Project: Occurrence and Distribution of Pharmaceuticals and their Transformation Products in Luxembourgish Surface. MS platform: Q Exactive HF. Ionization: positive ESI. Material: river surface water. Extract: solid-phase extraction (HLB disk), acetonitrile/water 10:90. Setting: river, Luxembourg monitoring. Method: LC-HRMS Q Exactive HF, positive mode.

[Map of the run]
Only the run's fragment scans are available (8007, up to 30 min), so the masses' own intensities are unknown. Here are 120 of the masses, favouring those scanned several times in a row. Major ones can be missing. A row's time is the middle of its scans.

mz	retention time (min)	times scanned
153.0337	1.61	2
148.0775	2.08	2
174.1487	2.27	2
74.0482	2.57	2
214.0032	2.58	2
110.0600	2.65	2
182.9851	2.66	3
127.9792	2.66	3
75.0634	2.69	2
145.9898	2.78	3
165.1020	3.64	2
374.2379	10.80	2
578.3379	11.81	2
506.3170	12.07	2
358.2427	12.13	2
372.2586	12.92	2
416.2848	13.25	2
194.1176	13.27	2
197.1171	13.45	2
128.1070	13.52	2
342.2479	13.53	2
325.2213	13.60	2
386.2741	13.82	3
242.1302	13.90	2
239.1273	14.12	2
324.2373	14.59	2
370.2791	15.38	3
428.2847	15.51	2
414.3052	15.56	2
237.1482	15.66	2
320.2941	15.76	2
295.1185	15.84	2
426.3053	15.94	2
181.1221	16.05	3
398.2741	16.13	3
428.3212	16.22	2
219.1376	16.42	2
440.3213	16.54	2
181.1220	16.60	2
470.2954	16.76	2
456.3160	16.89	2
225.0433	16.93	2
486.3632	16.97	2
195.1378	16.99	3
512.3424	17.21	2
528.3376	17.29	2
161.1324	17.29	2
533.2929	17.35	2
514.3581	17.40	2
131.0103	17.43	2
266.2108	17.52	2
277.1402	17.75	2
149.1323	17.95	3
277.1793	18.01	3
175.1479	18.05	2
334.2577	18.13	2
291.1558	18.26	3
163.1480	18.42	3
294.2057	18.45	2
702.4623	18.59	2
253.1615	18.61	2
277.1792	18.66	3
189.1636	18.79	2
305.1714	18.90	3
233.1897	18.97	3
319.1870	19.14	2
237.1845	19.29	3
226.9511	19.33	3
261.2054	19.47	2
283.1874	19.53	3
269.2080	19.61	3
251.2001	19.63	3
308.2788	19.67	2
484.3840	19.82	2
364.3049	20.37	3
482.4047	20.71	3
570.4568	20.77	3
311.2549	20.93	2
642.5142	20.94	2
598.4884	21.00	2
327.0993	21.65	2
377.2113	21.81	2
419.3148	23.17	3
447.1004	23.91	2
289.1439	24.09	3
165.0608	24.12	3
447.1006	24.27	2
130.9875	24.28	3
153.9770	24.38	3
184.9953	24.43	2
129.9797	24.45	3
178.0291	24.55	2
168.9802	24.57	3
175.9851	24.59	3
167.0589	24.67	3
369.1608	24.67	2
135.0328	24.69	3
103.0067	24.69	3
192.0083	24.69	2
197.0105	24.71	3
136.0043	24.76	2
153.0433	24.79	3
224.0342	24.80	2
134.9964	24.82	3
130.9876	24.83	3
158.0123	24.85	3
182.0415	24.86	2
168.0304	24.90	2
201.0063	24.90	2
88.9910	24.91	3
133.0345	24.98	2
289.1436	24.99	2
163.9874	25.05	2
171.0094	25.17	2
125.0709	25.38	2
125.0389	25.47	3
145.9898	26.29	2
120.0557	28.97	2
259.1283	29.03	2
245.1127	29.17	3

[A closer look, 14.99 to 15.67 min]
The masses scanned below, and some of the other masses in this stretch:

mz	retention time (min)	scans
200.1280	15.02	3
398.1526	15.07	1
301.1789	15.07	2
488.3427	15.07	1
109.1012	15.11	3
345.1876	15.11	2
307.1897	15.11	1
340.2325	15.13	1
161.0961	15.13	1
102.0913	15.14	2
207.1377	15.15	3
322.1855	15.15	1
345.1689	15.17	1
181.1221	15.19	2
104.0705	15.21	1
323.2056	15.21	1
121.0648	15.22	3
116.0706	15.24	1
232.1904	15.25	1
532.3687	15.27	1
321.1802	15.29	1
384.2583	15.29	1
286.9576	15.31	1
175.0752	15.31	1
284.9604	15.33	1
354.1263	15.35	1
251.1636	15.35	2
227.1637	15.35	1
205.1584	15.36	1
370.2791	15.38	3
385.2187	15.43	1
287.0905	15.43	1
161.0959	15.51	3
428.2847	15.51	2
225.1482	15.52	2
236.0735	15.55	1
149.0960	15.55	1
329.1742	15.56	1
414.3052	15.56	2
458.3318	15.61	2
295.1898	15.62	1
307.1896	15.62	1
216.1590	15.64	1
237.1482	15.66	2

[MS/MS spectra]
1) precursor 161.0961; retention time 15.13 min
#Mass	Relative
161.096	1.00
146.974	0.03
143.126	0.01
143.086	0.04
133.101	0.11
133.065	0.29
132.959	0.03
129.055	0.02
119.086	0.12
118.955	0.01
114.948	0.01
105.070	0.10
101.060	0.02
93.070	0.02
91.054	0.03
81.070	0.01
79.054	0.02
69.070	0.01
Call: Ion formula C11H13O+; adduct and structure open.
Peak assignments: 79.054 = C6H7+ (C5H6O lost) | 81.070 = C6H9+ (C5H4O lost) | 91.054 = C7H7+ (C4H6O lost) | 93.070 = C7H9+ (C4H4O lost) | 105.070 = C8H9+ (C3H4O lost) | 119.086 = C9H11+ (C2H2O lost) | 133.065 = C9H9O+ (C2H4 lost) | 133.101 = C10H13+ (CO lost) | 143.086 = C11H11+ (H2O lost) | 161.096 = C11H13O+ precursor

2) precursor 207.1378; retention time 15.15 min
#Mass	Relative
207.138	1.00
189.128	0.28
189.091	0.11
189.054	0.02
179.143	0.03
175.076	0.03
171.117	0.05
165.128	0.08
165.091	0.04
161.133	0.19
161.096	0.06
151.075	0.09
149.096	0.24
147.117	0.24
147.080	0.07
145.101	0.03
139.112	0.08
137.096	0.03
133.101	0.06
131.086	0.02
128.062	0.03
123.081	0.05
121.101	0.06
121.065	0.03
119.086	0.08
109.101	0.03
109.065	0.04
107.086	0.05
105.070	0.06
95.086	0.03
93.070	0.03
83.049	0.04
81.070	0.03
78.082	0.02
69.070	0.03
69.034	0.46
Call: C13H19O2+; most likely C13H18O2 as [M+H]+. No structure assigned.
Ranked candidates for C13H18O2 [M+H]+: 0.26 alpha-3-Oxo-damascone, CC=CC(=O)C1C(C)=CC(=O)CC1(C)C | 0.04 CC=CC(=O)C1C(C)(C)CC=C2OC21C | 0.03 CC=CC(=O)C12OC(C=C1C)CC2(C)C | 0.67 none of these
Peak assignments: 69.034 = C4H5O+ | 69.070 = C5H9+ | 81.070 = C6H9+ | 83.049 = C5H7O+ | 93.070 = C7H9+ | 95.086 = C7H11+ | 105.070 = C8H9+ | 107.086 = C8H11+ | 109.065 = C7H9O+ (C6H10O lost) | 109.101 = C8H13+ (C5H6O2 lost) | 119.086 = C9H11+ (C4H8O2 lost) | 121.065 = C8H9O+ (C5H10O lost) | 121.101 = C9H13+ (C4H6O2 lost) | 123.081 = C8H11O+ (C5H8O lost) | 131.086 = C10H11+ (C3H8O2 lost) | 133.101 = C10H13+ (C3H6O2 lost) | 137.096 = C9H13O+ (C4H6O lost) | 139.112 = C9H15O+ (C4H4O lost) | 145.101 = C11H13+ (C2H6O2 lost) | 147.080 = C10H11O+ (C3H8O lost) | 147.117 = C11H15+ (C2H4O2 lost) | 149.096 = C10H13O+ (C3H6O lost) | 151.075 = C9H11O2+ (C4H8 lost) | 161.096 = C11H13O+ (C2H6O lost) | 161.133 = C12H17+ (CH2O2 lost) | 165.091 = C10H13O2+ (C3H6 lost) | 165.128 = C11H17O+ (C2H2O lost) | 171.117 = C13H15+ (2 H2O lost) | 179.143 = C12H19O+ (CO lost) | 189.128 = C13H17O+ (H2O lost) | 207.138 = C13H19O2+ precursor

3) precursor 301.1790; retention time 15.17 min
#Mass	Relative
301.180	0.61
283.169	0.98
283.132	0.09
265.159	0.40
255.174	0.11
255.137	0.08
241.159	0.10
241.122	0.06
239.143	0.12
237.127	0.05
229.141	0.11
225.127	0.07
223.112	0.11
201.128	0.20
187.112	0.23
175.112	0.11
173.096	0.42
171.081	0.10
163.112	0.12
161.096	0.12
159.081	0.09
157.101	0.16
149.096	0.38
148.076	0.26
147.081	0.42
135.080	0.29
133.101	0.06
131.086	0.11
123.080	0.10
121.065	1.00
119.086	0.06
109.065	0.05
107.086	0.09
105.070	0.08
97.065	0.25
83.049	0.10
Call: C19H25O3+; most likely C19H24O3 as [M+H]+. No structure assigned.
Ranked candidates for C19H24O3 [M+H]+: 0.15 CC12C=CC(=O)C=C1CCC1C2C(O)CC2(C)C(=O)CCC12 | 0.04 CC12C=CC(=O)CC1=CC(O)C1C2CCC2(C)C(=O)CCC12 | 0.03 CC12C=CC(=O)C=C1CCC1C2CC(O)C2(C)C(=O)CCC12 | 0.03 14-Hydroxyandrosta-1,4-diene-3,17-dione, CC12C=CC(=O)C=C1CCC1C2CCC2(C)C(=O)CCC12O | 0.75 none of these
Peak assignments: 83.049 = C5H7O+ | 97.065 = C6H9O+ | 105.070 = C8H9+ | 107.086 = C8H11+ | 109.065 = C7H9O+ | 119.086 = C9H11+ | 121.065 = C8H9O+ | 123.080 = C8H11O+ | 131.086 = C10H11+ | 133.101 = C10H13+ | 135.080 = C9H11O+ | 147.081 = C10H11O+ | 149.096 = C10H13O+ | 157.101 = C12H13+ | 159.081 = C11H11O+ | 161.096 = C11H13O+ | 163.112 = C11H15O+ | 171.081 = C12H11O+ | 173.096 = C12H13O+ | 175.112 = C12H15O+ | 187.112 = C13H15O+ | 201.128 = C14H17O+ | 223.112 = C16H15O+ | 225.127 = C16H17O+ (C3H8O2 lost) | 237.127 = C17H17O+ | 239.143 = C17H19O+ (C2H6O2 lost) | 241.122 = C16H17O2+ (C3H8O lost) | 241.159 = C17H21O+ (C2H4O2 lost) | 255.137 = C17H19O2+ (C2H6O lost) | 255.174 = C18H23O+ (CH2O2 lost) | 265.159 = C19H21O+ (2 H2O lost) | 283.169 = C19H23O2+ (H2O lost) | 301.180 = C19H25O3+ precursor

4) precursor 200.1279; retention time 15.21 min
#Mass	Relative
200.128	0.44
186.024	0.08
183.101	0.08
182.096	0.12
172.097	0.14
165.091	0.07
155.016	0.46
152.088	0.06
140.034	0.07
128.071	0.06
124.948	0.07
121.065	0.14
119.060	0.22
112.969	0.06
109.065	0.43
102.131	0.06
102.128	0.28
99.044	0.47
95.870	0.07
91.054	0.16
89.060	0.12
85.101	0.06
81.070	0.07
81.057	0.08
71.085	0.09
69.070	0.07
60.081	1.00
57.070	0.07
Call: Ion formula C10H18NO3+; adduct and structure open.
Peak assignments: 57.070 = C4H9+ | 69.070 = C5H9+ | 71.085 = C5H11+ | 81.070 = C6H9+ | 85.101 = C6H13+ | 89.060 = C4H9O2+ | 91.054 = C7H7+ | 99.044 = C5H7O2+ | 109.065 = C7H9O+ (C3H9NO2 lost) | 121.065 = C8H9O+ | 165.091 = C10H13O2+ (H2O + NH3 lost) | 172.097 = C8H14NO3+ (C2H4 lost) | 183.101 = C10H15O3+ (NH3 lost) | 200.128 = C10H18NO3+ precursor

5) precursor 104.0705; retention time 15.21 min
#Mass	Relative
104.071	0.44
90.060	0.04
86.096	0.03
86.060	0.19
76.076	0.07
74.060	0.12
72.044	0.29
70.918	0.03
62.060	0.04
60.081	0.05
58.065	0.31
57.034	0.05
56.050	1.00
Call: Ion formula C4H10NO2+; adduct and structure open.
Peak assignments: 56.050 = C3H6N+ (CH4O2 lost) | 57.034 = C3H5O+ (CH5NO lost) | 58.065 = C3H8N+ (CH2O2 lost) | 60.081 = C3H10N+ (CO2 lost) | 62.060 = C2H8NO+ (C2H2O lost) | 72.044 = C3H6NO+ (CH4O lost) | 74.060 = C3H8NO+ (CH2O lost) | 76.076 = C3H10NO+ (CO lost) | 86.060 = C4H8NO+ (H2O lost) | 104.071 = C4H10NO2+ precursor

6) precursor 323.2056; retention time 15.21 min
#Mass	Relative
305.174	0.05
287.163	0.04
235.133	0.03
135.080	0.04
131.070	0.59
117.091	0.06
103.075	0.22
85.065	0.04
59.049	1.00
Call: C15H31O7+; most likely C15H30O7 as [M+H]+. No structure assigned.
Ranked candidates for C15H30O7 [M+H]+: 0.16 CC(O)COC(C)COC(C)COC(C)COC(C)C(=O)O (in silico) | 0.03 CC(O)COC(C)COC(C)COC(C)COCCC(=O)O | 0.81 none of these
Peak assignments: 59.049 = C3H7O+ | 85.065 = C5H9O+ | 103.075 = C5H11O2+ | 117.091 = C6H13O2+ | 131.070 = C6H11O3+

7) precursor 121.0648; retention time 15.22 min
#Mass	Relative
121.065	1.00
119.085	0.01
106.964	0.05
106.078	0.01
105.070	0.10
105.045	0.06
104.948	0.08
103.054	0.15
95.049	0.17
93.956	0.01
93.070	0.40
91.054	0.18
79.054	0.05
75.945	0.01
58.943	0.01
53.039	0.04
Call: Ion formula C8H9O+; adduct and structure open.
Peak assignments: 53.039 = C4H5+ (C4H4O lost) | 79.054 = C6H7+ (C2H2O lost) | 91.054 = C7H7+ (CH2O lost) | 93.070 = C7H9+ (CO lost) | 95.049 = C6H7O+ (C2H2 lost) | 103.054 = C8H7+ (H2O lost) | 121.065 = C8H9O+ precursor

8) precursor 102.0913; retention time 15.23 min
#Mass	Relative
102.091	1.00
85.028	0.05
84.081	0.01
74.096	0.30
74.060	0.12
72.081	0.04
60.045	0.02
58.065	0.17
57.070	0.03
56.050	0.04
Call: Ion formula C5H12NO+; adduct and structure open.
Peak assignments: 56.050 = C3H6N+ (C2H6O lost) | 57.070 = C4H9+ (CH3NO lost) | 58.065 = C3H8N+ (C2H4O lost) | 60.045 = C2H6NO+ (C3H6 lost) | 72.081 = C4H10N+ (CH2O lost) | 74.060 = C3H8NO+ (C2H4 lost) | 74.096 = C4H12N+ (CO lost) | 84.081 = C5H10N+ (H2O lost) | 102.091 = C5H12NO+ precursor

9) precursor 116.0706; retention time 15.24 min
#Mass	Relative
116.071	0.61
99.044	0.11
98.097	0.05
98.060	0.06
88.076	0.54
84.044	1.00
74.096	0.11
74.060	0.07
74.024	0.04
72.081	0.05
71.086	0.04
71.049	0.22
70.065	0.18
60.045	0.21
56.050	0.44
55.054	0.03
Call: Ion formula C5H10NO2+; adduct and structure open.
Peak assignments: 56.050 = C3H6N+ (C2H4O2 lost) | 60.045 = C2H6NO+ (C3H4O lost) | 70.065 = C4H8N+ (CH2O2 lost) | 71.049 = C4H7O+ (CH3NO lost) | 72.081 = C4H10N+ (CO2 lost) | 74.024 = C2H4NO2+ (C3H6 lost) | 74.060 = C3H8NO+ (C2H2O lost) | 84.044 = C4H6NO+ (CH4O lost) | 88.076 = C4H10NO+ (CO lost) | 98.060 = C5H8NO+ (H2O lost) | 99.044 = C5H7O2+ (NH3 lost) | 116.071 = C5H10NO2+ precursor

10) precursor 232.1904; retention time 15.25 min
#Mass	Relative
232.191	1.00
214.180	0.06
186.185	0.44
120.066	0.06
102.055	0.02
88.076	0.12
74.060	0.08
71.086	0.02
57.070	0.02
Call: C12H26NO3+; most likely C12H25NO3 as [M+H]+. No structure assigned.
Ranked candidates for C12H25NO3 [M+H]+: 0.15 CCCCCCCCN(CCO)CC(=O)O (in silico) | 0.85 none of these
Peak assignments: 71.086 = C5H11+ | 74.060 = C3H8NO+ | 88.076 = C4H10NO+ | 102.055 = C4H8NO2+ | 120.066 = C4H10NO3+ | 186.185 = C11H24NO+ (CH2O2 lost) | 214.180 = C12H24NO2+ (H2O lost) | 232.191 = C12H26NO3+ precursor

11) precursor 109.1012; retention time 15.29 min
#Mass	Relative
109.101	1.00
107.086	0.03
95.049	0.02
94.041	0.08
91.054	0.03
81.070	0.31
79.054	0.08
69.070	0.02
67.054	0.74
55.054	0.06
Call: Ion formula C8H13+; adduct and structure open.
Peak assignments: 55.054 = C4H7+ (C4H6 lost) | 67.054 = C5H7+ (C3H6 lost) | 79.054 = C6H7+ (C2H6 lost) | 81.070 = C6H9+ (C2H4 lost) | 109.101 = C8H13+ precursor

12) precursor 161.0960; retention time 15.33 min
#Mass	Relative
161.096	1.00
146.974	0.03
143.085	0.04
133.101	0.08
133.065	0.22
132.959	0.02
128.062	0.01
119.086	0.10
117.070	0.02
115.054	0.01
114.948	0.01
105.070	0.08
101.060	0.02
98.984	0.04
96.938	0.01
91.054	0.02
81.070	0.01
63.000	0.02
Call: Ion formula C11H13O+; adduct and structure open.
Peak assignments: 81.070 = C6H9+ (C5H4O lost) | 91.054 = C7H7+ (C4H6O lost) | 105.070 = C8H9+ (C3H4O lost) | 117.070 = C9H9+ (C2H4O lost) | 119.086 = C9H11+ (C2H2O lost) | 133.065 = C9H9O+ (C2H4 lost) | 133.101 = C10H13+ (CO lost) | 143.085 = C11H11+ (H2O lost) | 161.096 = C11H13O+ precursor

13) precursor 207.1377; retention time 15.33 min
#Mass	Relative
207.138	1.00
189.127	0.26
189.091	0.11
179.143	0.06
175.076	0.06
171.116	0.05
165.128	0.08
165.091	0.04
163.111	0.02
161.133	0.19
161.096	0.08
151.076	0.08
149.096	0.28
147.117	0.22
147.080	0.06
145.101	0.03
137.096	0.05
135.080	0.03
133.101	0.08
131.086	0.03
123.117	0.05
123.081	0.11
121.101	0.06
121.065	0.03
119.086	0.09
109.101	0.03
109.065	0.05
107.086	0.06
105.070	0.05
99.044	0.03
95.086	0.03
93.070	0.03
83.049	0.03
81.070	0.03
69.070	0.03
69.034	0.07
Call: Ion formula C13H19O2+; adduct and structure open.
Peak assignments: 69.034 = C4H5O+ | 69.070 = C5H9+ | 81.070 = C6H9+ | 83.049 = C5H7O+ | 93.070 = C7H9+ | 95.086 = C7H11+ | 99.044 = C5H7O2+ | 105.070 = C8H9+ | 107.086 = C8H11+ | 109.065 = C7H9O+ (C6H10O lost) | 109.101 = C8H13+ (C5H6O2 lost) | 119.086 = C9H11+ (C4H8O2 lost) | 121.065 = C8H9O+ (C5H10O lost) | 121.101 = C9H13+ (C4H6O2 lost) | 123.081 = C8H11O+ (C5H8O lost) | 123.117 = C9H15+ (C4H4O2 lost) | 131.086 = C10H11+ (C3H8O2 lost) | 133.101 = C10H13+ (C3H6O2 lost) | 135.080 = C9H11O+ (C4H8O lost) | 137.096 = C9H13O+ (C4H6O lost) | 145.101 = C11H13+ (C2H6O2 lost) | 147.080 = C10H11O+ (C3H8O lost) | 147.117 = C11H15+ (C2H4O2 lost) | 149.096 = C10H13O+ (C3H6O lost) | 151.076 = C9H11O2+ (C4H8 lost) | 161.096 = C11H13O+ (C2H6O lost) | 161.133 = C12H17+ (CH2O2 lost) | 163.111 = C11H15O+ (C2H4O lost) | 165.091 = C10H13O2+ (C3H6 lost) | 165.128 = C11H17O+ (C2H2O lost) | 171.116 = C13H15+ (2 H2O lost) | 179.143 = C12H19O+ (CO lost) | 189.127 = C13H17O+ (H2O lost) | 207.138 = C13H19O2+ precursor

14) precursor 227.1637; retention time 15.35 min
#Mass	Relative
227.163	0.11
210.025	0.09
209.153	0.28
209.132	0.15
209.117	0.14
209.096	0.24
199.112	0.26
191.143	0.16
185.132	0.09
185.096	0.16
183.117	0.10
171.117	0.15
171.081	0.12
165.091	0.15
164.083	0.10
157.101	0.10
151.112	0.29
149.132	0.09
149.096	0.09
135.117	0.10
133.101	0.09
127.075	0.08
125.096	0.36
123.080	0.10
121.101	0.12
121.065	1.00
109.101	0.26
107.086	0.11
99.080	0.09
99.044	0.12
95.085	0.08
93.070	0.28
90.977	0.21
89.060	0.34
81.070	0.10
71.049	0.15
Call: Ion formula C13H23O3+; adduct and structure open.
Peak assignments: 71.049 = C4H7O+ | 81.070 = C6H9+ | 93.070 = C7H9+ | 95.085 = C7H11+ | 99.044 = C5H7O2+ | 99.080 = C6H11O+ | 107.086 = C8H11+ | 109.101 = C8H13+ | 121.065 = C8H9O+ | 121.101 = C9H13+ | 123.080 = C8H11O+ | 125.096 = C8H13O+ | 127.075 = C7H11O2+ | 133.101 = C10H13+ | 135.117 = C10H15+ (C3H8O3 lost) | 149.096 = C10H13O+ | 149.132 = C11H17+ (C2H6O3 lost) | 151.112 = C10H15O+ (C3H8O2 lost) | 157.101 = C12H13+ | 165.091 = C10H13O2+ | 191.143 = C13H19O+ (2 H2O lost) | 209.153 = C13H21O2+ (H2O lost) | 227.163 = C13H23O3+ precursor

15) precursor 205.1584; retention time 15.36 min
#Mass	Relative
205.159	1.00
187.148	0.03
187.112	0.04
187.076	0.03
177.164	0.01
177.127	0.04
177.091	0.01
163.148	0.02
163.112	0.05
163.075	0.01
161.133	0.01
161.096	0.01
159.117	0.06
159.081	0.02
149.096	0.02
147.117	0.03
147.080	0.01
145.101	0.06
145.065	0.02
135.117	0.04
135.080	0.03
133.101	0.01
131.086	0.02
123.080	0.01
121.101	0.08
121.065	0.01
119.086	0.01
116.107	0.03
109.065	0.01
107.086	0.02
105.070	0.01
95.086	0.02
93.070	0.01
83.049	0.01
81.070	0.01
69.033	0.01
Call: Ion formula C14H21O+; adduct and structure open.
Peak assignments: 69.033 = C4H5O+ | 81.070 = C6H9+ | 83.049 = C5H7O+ | 93.070 = C7H9+ | 95.086 = C7H11+ | 105.070 = C8H9+ | 107.086 = C8H11+ (C6H10O lost) | 109.065 = C7H9O+ (C7H12 lost) | 119.086 = C9H11+ (C5H10O lost) | 121.065 = C8H9O+ (C6H12 lost) | 121.101 = C9H13+ (C5H8O lost) | 123.080 = C8H11O+ (C6H10 lost) | 131.086 = C10H11+ (C4H10O lost) | 133.101 = C10H13+ (C4H8O lost) | 135.080 = C9H11O+ (C5H10 lost) | 135.117 = C10H15+ (C4H6O lost) | 145.101 = C11H13+ (C3H8O lost) | 147.080 = C10H11O+ (C4H10 lost) | 147.117 = C11H15+ (C3H6O lost) | 149.096 = C10H13O+ (C4H8 lost) | 159.117 = C12H15+ (C2H6O lost) | 161.096 = C11H13O+ (C3H8 lost) | 161.133 = C12H17+ (C2H4O lost) | 163.112 = C11H15O+ (C3H6 lost) | 163.148 = C12H19+ (C2H2O lost) | 177.127 = C12H17O+ (C2H4 lost) | 177.164 = C13H21+ (CO lost) | 187.148 = C14H19+ (H2O lost) | 205.159 = C14H21O+ precursor

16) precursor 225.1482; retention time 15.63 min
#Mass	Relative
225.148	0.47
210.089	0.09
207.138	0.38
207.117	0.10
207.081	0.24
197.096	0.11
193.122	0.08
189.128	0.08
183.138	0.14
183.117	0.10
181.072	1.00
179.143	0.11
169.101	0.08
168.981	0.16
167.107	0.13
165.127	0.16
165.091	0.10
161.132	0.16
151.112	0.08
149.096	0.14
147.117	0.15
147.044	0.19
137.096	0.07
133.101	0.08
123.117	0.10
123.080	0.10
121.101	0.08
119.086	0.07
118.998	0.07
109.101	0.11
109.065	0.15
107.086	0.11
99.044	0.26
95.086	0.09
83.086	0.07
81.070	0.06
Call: C13H21O3+; most likely C13H20O3 as [M+H]+. No structure assigned.
Peak assignments: 81.070 = C6H9+ | 83.086 = C6H11+ | 95.086 = C7H11+ | 99.044 = C5H7O2+ | 107.086 = C8H11+ | 109.065 = C7H9O+ | 109.101 = C8H13+ | 119.086 = C9H11+ | 121.101 = C9H13+ | 123.080 = C8H11O+ | 123.117 = C9H15+ | 133.101 = C10H13+ (C3H8O3 lost) | 137.096 = C9H13O+ (C4H8O2 lost) | 147.117 = C11H15+ (C2H6O3 lost) | 149.096 = C10H13O+ (C3H8O2 lost) | 151.112 = C10H15O+ (C3H6O2 lost) | 161.132 = C12H17+ (CH2O2 + H2O lost) | 165.091 = C10H13O2+ (C3H8O lost) | 165.127 = C11H17O+ (C2H4O2 lost) | 167.107 = C10H15O2+ (C3H6O lost) | 179.143 = C12H19O+ (CH2O2 lost) | 183.138 = C11H19O2+ (C2H2O lost) | 189.128 = C13H17O+ (2 H2O lost) | 193.122 = C12H17O2+ (CH4O lost) | 207.138 = C13H19O2+ (H2O lost) | 225.148 = C13H21O3+ precursor

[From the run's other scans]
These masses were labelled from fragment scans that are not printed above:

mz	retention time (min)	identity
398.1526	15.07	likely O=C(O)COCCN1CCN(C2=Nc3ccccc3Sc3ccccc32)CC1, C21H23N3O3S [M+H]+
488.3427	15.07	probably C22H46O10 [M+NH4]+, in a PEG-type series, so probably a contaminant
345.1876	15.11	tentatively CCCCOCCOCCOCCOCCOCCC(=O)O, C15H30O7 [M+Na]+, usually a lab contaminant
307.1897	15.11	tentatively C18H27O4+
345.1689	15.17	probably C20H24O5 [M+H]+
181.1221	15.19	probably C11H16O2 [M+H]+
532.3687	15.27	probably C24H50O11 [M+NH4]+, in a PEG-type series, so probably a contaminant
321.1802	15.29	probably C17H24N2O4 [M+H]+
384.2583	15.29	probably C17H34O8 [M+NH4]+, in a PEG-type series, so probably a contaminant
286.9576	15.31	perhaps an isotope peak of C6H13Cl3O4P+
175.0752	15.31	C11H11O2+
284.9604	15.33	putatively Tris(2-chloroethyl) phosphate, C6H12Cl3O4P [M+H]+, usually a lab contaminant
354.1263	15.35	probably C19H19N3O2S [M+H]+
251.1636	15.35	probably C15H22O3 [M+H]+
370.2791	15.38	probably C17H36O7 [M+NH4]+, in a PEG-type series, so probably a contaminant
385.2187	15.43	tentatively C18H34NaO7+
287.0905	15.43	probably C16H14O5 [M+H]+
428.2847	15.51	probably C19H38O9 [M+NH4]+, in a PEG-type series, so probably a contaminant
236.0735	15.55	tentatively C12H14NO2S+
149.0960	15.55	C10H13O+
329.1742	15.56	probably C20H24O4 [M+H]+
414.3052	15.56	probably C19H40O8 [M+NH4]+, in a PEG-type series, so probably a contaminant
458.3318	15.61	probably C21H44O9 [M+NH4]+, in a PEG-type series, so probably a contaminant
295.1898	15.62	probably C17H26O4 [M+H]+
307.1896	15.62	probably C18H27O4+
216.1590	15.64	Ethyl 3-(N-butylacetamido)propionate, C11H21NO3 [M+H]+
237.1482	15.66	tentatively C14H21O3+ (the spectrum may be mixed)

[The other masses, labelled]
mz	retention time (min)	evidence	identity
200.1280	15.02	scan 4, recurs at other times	C10H18NO3+ (perhaps background, or a peak's tail)
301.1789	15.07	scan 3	probably C19H24O3 [M+H]+
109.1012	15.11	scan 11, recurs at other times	C8H13+ (perhaps background, or a peak's tail)
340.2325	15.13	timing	probably [M+NH4]+ of the molecule that gives 345.1876 (tentatively CCCCOCCOCCOCCOCCOCCC(=O)O), usually a lab contaminant
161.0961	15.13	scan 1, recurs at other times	C11H13O+ (perhaps background, or a peak's tail)
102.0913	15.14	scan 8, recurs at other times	C5H12NO+ (perhaps background, or a peak's tail)
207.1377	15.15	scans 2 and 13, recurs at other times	probably C13H18O2 [M+H]+ (perhaps background, or a peak's tail)
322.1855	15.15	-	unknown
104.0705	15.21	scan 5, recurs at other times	C4H10NO2+ (perhaps background, or a peak's tail)
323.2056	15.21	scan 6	probably C15H30O7 [M+H]+
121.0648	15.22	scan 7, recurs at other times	C8H9O+ (perhaps background, or a peak's tail)
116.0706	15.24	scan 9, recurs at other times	C5H10NO2+ (perhaps background, or a peak's tail)
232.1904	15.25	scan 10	probably C12H25NO3 [M+H]+
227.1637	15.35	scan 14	C13H23O3+
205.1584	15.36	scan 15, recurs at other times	C14H21O+ (perhaps background, or a peak's tail)
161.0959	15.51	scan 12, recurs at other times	C11H13O+ (perhaps background, or a peak's tail)
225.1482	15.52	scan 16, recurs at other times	probably C13H20O3 [M+H]+ (perhaps background, or a peak's tail)

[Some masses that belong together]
- At 15.11 min, 2 masses probably come from one molecule, tentatively CCCCOCCOCCOCCOCCOCCC(=O)O (C15H30O7), usually a lab contaminant: 345.1876 [M+Na]+ and 340.2325 [M+NH4]+.